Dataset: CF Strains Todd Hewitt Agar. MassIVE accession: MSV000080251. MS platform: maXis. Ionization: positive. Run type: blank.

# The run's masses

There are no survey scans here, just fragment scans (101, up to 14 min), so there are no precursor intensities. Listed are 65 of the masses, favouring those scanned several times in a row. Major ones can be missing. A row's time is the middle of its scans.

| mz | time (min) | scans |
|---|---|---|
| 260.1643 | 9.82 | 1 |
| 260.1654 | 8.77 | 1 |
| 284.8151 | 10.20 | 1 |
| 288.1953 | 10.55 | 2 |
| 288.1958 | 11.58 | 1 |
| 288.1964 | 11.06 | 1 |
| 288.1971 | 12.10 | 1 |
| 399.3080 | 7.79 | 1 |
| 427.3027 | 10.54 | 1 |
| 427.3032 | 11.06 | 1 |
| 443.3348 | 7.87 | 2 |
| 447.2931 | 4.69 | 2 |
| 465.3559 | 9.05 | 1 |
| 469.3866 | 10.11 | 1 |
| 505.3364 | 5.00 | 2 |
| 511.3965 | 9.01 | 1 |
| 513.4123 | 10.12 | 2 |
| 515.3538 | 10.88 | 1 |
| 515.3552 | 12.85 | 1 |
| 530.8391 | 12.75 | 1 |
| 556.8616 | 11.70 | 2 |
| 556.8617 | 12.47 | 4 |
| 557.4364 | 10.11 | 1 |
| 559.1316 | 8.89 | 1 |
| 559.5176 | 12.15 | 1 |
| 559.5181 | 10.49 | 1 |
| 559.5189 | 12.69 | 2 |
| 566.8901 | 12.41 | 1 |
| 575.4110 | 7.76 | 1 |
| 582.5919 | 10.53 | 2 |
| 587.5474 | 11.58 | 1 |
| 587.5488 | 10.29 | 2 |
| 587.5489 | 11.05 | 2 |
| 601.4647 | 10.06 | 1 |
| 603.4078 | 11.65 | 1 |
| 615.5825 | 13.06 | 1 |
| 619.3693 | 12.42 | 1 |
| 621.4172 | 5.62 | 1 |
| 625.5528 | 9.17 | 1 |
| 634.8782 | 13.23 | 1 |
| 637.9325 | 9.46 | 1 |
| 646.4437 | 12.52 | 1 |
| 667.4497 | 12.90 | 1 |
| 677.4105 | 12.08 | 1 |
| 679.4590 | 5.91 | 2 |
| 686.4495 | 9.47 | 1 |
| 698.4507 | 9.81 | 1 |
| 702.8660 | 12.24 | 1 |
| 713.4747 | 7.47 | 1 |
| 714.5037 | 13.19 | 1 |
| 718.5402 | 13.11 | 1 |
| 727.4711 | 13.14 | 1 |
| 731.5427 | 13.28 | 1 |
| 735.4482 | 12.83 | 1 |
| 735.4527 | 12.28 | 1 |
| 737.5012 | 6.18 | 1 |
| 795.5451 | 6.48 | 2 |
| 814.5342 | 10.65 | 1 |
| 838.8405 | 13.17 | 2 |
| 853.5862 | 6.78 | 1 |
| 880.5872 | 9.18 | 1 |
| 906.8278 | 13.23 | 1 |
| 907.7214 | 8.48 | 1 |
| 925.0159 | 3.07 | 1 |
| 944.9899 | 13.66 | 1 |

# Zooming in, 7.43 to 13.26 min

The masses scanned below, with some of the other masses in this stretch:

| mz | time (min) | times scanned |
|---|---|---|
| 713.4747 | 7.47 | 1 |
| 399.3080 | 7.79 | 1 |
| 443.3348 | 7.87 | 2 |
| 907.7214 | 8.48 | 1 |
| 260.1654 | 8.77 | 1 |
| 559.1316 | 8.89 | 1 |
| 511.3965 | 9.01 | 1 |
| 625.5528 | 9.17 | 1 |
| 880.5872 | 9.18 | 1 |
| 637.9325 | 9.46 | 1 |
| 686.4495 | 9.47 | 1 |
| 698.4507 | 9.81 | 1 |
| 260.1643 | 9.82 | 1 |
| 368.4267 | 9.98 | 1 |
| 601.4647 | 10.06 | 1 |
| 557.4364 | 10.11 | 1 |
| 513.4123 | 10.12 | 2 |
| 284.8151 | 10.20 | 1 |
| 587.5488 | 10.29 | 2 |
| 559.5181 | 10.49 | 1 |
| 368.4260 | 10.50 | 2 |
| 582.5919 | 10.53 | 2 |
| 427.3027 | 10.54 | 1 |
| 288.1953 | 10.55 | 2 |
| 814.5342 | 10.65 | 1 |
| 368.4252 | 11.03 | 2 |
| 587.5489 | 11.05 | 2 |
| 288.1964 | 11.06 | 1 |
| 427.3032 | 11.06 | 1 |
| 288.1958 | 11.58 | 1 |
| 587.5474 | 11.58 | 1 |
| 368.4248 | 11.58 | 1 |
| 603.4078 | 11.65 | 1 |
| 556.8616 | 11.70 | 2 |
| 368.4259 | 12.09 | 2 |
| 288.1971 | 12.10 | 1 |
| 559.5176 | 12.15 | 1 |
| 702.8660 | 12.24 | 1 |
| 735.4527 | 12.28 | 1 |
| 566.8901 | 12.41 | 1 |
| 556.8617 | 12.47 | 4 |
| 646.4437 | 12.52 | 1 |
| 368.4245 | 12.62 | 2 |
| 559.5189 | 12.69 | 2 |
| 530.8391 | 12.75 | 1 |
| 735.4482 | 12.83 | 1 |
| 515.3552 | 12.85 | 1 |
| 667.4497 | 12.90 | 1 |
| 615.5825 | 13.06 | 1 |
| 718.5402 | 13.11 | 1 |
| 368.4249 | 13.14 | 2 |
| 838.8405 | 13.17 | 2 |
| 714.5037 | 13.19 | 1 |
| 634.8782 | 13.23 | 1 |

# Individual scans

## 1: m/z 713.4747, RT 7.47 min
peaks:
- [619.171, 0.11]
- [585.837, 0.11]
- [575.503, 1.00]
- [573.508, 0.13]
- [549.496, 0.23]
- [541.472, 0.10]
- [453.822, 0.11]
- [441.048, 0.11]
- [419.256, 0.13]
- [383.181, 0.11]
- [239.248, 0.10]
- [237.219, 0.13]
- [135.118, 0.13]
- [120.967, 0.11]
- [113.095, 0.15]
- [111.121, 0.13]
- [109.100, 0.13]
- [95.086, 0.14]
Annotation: Low-mass fragments fit 135.118 C10H15+, 95.086 C7H11+.

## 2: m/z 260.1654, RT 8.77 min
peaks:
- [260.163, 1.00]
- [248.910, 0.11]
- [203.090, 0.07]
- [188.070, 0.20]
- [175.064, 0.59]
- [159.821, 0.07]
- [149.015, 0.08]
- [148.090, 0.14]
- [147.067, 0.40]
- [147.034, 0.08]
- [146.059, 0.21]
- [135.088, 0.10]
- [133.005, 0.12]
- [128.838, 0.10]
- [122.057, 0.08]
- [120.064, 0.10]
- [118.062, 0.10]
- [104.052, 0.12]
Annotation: [M+H]+ of C16H21NO2; best candidate, uncertain: 2-heptyl-3-hydroxy-4(1H)-Quinolone, CCCCCCCc1nc2ccccc2c(O)c1O.

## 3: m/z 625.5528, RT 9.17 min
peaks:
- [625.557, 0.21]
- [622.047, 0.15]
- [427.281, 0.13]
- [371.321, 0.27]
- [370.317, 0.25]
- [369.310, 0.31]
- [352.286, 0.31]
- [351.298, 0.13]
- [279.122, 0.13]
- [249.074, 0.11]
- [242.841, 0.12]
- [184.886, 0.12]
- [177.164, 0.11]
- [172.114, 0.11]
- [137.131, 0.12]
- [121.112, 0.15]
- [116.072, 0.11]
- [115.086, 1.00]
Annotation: Tentative composition C37H73N2O5+. Estimated probability 0.60.
Fragment ions:
m/z 115.086 C5H11N2O+
m/z 116.072 C5H10NO2+
m/z 137.131 C10H17+
m/z 177.164 C13H21+
m/z 351.298 C21H39N2O2+
m/z 352.286 C21H38NO3+
m/z 369.310 C21H41N2O3+
m/z 625.557 C37H73N2O5+ (precursor)
Candidates for C37H72N2O5 [M+H]+, with the chance of each:
CCCCCCCCCCCCCCCC(=O)OC(CCCCCCCC)CCCCCCC(=O)NC(CCCN)C(=O)O (18%)
CCCCCCCCCCCCCCCC(=O)OC(CCCCCCCCCCCCC)CC(=O)NC(CCCN)C(=O)O (9%)
something else (73%)

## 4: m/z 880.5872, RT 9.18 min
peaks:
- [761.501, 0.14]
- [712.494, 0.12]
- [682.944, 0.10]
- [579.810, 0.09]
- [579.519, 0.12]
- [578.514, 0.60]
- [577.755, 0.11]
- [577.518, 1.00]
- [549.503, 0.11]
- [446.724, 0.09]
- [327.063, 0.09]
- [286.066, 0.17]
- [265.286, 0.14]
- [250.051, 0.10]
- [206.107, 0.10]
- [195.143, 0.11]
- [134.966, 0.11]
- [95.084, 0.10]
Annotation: Tentative composition C45H87NO13P+. Estimated probability 0.75.
Fragment ions:
m/z 95.084 C7H11+
m/z 250.051 C15H8NO3+
m/z 577.518 C37H69O4+
m/z 578.514 C36H68NO4+
m/z 712.494 C39H70NO10+

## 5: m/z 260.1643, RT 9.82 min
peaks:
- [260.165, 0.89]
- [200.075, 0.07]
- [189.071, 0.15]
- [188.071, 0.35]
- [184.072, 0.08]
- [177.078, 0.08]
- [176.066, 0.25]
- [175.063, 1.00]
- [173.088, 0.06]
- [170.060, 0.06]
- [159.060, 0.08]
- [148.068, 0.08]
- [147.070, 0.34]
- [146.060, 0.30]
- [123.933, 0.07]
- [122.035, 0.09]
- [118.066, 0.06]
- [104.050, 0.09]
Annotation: [M+H]+ of C16H21NO2; a weak lead is 2-heptyl-3-hydroxy-4(1H)-Quinolone, CCCCCCCc1nc2ccccc2c(O)c1O or something close to it. This scan alone may not settle the call. Estimated probability 0.69.
Fragment ions:
m/z 104.050 C7H6N+
m/z 146.060 C9H8NO+
m/z 188.071 C11H10NO2+ (loss of C5H12)
m/z 260.165 C16H22NO2+ (precursor)
Candidates for C16H21NO2 [M+H]+, with the chance of each:
2-heptyl-3-hydroxy-4(1H)-Quinolone, CCCCCCCc1nc2ccccc2c(O)c1O (35%)
something else (65%)

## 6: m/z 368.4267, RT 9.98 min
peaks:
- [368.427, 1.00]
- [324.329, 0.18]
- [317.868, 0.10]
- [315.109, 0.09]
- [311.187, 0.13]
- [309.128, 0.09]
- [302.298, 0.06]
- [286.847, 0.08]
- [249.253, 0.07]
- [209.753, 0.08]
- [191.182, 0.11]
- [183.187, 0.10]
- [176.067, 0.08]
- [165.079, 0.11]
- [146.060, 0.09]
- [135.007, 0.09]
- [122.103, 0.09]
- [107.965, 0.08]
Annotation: Tentative composition C25H54N+. This scan alone may not settle the call.

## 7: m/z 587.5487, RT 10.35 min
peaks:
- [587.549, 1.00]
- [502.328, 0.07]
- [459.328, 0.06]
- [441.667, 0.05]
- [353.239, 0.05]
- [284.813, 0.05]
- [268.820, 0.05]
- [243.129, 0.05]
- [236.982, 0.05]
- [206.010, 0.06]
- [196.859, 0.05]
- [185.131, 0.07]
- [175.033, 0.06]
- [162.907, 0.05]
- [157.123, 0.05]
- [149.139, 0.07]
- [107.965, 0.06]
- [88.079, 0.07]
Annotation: Tentative composition C36H72N2NaO2+. This ion alone may not settle the call.

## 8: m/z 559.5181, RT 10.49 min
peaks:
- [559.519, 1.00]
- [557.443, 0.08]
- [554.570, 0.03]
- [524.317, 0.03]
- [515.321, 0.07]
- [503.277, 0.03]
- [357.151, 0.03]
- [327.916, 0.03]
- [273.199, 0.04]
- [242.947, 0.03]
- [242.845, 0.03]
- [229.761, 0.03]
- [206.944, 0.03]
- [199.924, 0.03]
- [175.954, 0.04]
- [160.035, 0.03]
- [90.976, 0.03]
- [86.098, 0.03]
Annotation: Tentative composition C34H68N2NaO2+. This ion alone may not settle the call.

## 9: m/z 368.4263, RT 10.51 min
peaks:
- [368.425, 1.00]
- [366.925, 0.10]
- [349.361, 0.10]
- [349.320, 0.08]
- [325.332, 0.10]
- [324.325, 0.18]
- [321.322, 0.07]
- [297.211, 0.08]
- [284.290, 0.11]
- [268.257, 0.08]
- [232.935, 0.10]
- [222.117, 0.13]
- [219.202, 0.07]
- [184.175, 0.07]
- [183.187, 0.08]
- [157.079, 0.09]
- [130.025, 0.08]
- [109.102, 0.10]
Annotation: Tentative composition C25H54N+. This scan alone may not settle the call.

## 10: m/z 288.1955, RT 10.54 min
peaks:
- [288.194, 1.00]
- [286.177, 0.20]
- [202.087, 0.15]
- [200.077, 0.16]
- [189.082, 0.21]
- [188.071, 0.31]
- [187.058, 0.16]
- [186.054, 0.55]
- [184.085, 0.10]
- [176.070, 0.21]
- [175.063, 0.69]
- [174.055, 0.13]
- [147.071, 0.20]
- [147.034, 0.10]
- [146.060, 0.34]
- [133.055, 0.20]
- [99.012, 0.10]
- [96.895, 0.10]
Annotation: Ion formula C18H26NO2+; adduct and structure open.

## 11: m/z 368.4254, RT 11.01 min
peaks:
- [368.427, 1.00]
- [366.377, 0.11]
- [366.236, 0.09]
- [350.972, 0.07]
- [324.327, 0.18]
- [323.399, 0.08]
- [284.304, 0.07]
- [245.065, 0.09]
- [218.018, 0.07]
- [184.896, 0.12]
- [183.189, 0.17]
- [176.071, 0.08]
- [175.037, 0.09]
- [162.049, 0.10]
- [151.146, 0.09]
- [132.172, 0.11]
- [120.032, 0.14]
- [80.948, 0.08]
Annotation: Tentative composition C25H54N+. This scan alone may not settle the call.

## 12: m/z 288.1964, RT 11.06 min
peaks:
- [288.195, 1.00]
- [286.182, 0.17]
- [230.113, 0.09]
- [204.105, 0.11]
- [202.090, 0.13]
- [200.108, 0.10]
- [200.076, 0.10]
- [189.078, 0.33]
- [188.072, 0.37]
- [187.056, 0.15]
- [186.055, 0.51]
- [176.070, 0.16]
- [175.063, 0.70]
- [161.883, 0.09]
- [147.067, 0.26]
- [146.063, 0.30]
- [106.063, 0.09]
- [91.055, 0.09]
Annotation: Ion formula C18H26NO2+; adduct and structure open.

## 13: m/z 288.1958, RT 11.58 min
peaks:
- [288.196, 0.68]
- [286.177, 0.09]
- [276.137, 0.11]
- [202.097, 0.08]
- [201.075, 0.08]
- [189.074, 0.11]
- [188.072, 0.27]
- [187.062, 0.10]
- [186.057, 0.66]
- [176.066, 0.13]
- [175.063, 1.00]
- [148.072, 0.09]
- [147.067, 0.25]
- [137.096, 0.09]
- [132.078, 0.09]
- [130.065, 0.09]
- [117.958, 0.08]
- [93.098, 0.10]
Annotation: Ion formula C18H26NO2+; adduct and structure open.

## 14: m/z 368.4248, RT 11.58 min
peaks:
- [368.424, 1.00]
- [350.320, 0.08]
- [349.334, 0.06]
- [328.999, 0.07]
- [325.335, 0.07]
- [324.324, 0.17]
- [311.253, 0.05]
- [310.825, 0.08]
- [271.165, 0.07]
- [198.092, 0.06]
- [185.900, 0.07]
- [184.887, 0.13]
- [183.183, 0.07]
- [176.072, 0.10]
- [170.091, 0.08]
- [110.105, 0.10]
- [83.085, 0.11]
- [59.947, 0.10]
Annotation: Tentative composition C25H54N+. This scan alone may not settle the call.

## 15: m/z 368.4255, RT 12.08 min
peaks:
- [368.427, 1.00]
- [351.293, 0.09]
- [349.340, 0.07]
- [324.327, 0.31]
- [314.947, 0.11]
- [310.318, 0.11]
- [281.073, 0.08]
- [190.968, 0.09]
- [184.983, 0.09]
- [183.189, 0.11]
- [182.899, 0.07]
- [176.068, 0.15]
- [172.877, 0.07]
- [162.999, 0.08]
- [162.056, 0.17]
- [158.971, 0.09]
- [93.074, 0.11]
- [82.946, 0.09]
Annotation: Tentative composition C25H54N+.

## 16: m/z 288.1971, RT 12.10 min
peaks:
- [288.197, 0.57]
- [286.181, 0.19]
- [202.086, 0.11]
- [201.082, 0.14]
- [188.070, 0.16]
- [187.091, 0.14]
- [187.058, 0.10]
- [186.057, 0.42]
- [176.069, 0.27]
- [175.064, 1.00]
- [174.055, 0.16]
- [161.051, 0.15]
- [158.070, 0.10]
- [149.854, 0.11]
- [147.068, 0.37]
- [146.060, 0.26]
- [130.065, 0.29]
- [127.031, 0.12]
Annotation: Tentative composition C18H26NO2+.

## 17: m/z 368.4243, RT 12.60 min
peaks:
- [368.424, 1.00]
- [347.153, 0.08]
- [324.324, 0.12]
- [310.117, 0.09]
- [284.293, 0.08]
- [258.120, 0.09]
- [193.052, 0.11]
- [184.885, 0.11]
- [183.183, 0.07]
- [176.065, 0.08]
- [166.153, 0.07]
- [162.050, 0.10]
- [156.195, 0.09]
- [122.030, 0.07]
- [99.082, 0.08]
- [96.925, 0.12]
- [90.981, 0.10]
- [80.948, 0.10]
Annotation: Tentative composition C25H54N+.

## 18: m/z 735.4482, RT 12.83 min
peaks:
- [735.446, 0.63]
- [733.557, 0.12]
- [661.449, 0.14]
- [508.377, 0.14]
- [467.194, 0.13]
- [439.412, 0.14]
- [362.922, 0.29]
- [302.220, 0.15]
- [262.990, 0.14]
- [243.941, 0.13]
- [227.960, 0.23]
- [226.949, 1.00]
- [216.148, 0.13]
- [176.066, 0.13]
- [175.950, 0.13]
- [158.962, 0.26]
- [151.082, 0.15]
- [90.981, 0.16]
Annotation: Neutral losses: C2H2O3 to 661.449.

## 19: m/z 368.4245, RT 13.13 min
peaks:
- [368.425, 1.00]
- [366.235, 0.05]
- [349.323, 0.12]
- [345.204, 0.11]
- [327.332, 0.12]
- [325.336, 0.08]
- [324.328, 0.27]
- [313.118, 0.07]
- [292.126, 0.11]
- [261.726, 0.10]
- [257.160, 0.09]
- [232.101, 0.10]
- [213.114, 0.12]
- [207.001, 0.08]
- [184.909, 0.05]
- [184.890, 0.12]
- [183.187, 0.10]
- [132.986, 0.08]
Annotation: Tentative composition C25H54N+. This scan alone may not settle the call. Much of the strong signal is not assigned to this ion.

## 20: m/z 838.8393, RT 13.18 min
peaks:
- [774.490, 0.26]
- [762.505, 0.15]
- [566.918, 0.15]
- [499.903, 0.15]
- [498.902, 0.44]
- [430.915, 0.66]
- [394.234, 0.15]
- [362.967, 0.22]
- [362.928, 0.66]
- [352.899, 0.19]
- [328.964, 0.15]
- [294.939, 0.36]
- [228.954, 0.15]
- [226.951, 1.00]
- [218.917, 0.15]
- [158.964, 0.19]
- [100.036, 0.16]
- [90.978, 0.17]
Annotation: Likely salt cluster ion. This scan alone may not settle the call. Estimated probability 0.70.

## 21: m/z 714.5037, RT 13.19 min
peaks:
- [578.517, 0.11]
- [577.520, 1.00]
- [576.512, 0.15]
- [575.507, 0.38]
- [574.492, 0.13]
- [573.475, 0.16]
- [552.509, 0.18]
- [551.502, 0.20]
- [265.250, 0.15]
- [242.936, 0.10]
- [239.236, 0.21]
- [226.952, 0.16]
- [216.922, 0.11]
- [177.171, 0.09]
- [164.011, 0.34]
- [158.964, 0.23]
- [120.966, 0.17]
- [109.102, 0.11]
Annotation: C37H74NNaO8P+; most likely C37H74NO8P as [M+Na]+. No structure assigned. Estimated probability 0.90.
Fragment ions:
m/z 109.102 C8H13+
m/z 239.236 C16H31O+
m/z 574.492 C33H69NO4P+
m/z 578.517 C36H68NO4+

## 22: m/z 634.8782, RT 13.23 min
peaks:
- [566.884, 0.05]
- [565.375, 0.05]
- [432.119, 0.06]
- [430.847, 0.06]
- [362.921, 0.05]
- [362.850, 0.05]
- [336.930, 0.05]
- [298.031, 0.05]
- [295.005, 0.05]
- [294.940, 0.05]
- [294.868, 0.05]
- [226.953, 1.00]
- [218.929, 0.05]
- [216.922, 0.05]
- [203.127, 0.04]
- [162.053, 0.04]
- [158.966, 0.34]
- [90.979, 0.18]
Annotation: Likely salt cluster ion. This scan alone may not settle the call. Estimated probability 0.78.

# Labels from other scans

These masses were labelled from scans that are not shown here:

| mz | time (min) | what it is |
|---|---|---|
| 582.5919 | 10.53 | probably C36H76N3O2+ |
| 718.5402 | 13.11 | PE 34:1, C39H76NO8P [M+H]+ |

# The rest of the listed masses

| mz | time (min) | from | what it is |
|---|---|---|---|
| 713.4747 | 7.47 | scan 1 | unknown |
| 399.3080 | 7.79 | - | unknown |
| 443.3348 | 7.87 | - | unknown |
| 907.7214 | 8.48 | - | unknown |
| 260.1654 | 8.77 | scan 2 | tentatively 2-heptyl-3-hydroxy-4(1H)-Quinolone, C16H21NO2 [M+H]+ |
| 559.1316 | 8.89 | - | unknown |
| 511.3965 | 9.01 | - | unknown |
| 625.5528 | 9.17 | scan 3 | tentatively C37H73N2O5+ |
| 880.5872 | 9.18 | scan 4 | tentatively C45H87NO13P+ |
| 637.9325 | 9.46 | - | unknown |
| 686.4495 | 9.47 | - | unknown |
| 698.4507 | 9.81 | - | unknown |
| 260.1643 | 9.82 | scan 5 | tentatively 2-heptyl-3-hydroxy-4(1H)-Quinolone or an isomer, C16H21NO2 [M+H]+ |
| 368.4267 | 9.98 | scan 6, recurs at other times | tentatively C25H54N+ (perhaps background, or a peak's tail) |
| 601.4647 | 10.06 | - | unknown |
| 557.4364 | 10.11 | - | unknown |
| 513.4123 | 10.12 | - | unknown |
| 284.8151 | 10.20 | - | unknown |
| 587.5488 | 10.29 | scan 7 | tentatively C36H72N2NaO2+ |
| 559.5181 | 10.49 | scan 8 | tentatively C34H68N2NaO2+ |
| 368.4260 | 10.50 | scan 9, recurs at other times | tentatively C25H54N+ (perhaps background, or a peak's tail) |
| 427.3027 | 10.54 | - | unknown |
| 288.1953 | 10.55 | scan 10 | probably C18H26NO2+ |
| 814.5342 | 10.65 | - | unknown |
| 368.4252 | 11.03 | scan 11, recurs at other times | tentatively C25H54N+ (perhaps background, or a peak's tail) |
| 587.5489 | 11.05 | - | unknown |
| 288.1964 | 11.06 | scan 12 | probably C18H26NO2+ |
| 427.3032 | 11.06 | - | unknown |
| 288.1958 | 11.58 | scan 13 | probably C18H26NO2+ |
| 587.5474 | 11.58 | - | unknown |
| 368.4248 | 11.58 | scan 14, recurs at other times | tentatively C25H54N+ (perhaps background, or a peak's tail) |
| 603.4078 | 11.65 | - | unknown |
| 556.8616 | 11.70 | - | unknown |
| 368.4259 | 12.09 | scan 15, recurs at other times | tentatively C25H54N+ (perhaps background, or a peak's tail) |
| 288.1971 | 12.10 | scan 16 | tentatively C18H26NO2+ |
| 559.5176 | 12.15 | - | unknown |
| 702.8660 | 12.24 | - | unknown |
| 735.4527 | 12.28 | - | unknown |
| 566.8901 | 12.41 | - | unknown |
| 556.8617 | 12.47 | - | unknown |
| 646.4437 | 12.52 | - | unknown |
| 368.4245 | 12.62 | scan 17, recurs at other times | tentatively C25H54N+ (perhaps background, or a peak's tail) |
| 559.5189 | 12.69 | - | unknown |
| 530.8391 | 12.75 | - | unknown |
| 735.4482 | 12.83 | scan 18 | unknown |
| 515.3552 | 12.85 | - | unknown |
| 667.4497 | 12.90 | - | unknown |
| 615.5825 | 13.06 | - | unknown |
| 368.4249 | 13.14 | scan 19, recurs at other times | tentatively C25H54N+ (the spectrum may be mixed) (perhaps background, or a peak's tail) |
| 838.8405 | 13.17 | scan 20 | probably a salt cluster ion |
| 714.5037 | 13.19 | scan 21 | probably C37H74NO8P [M+Na]+ |
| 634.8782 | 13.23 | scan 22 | probably a salt cluster ion |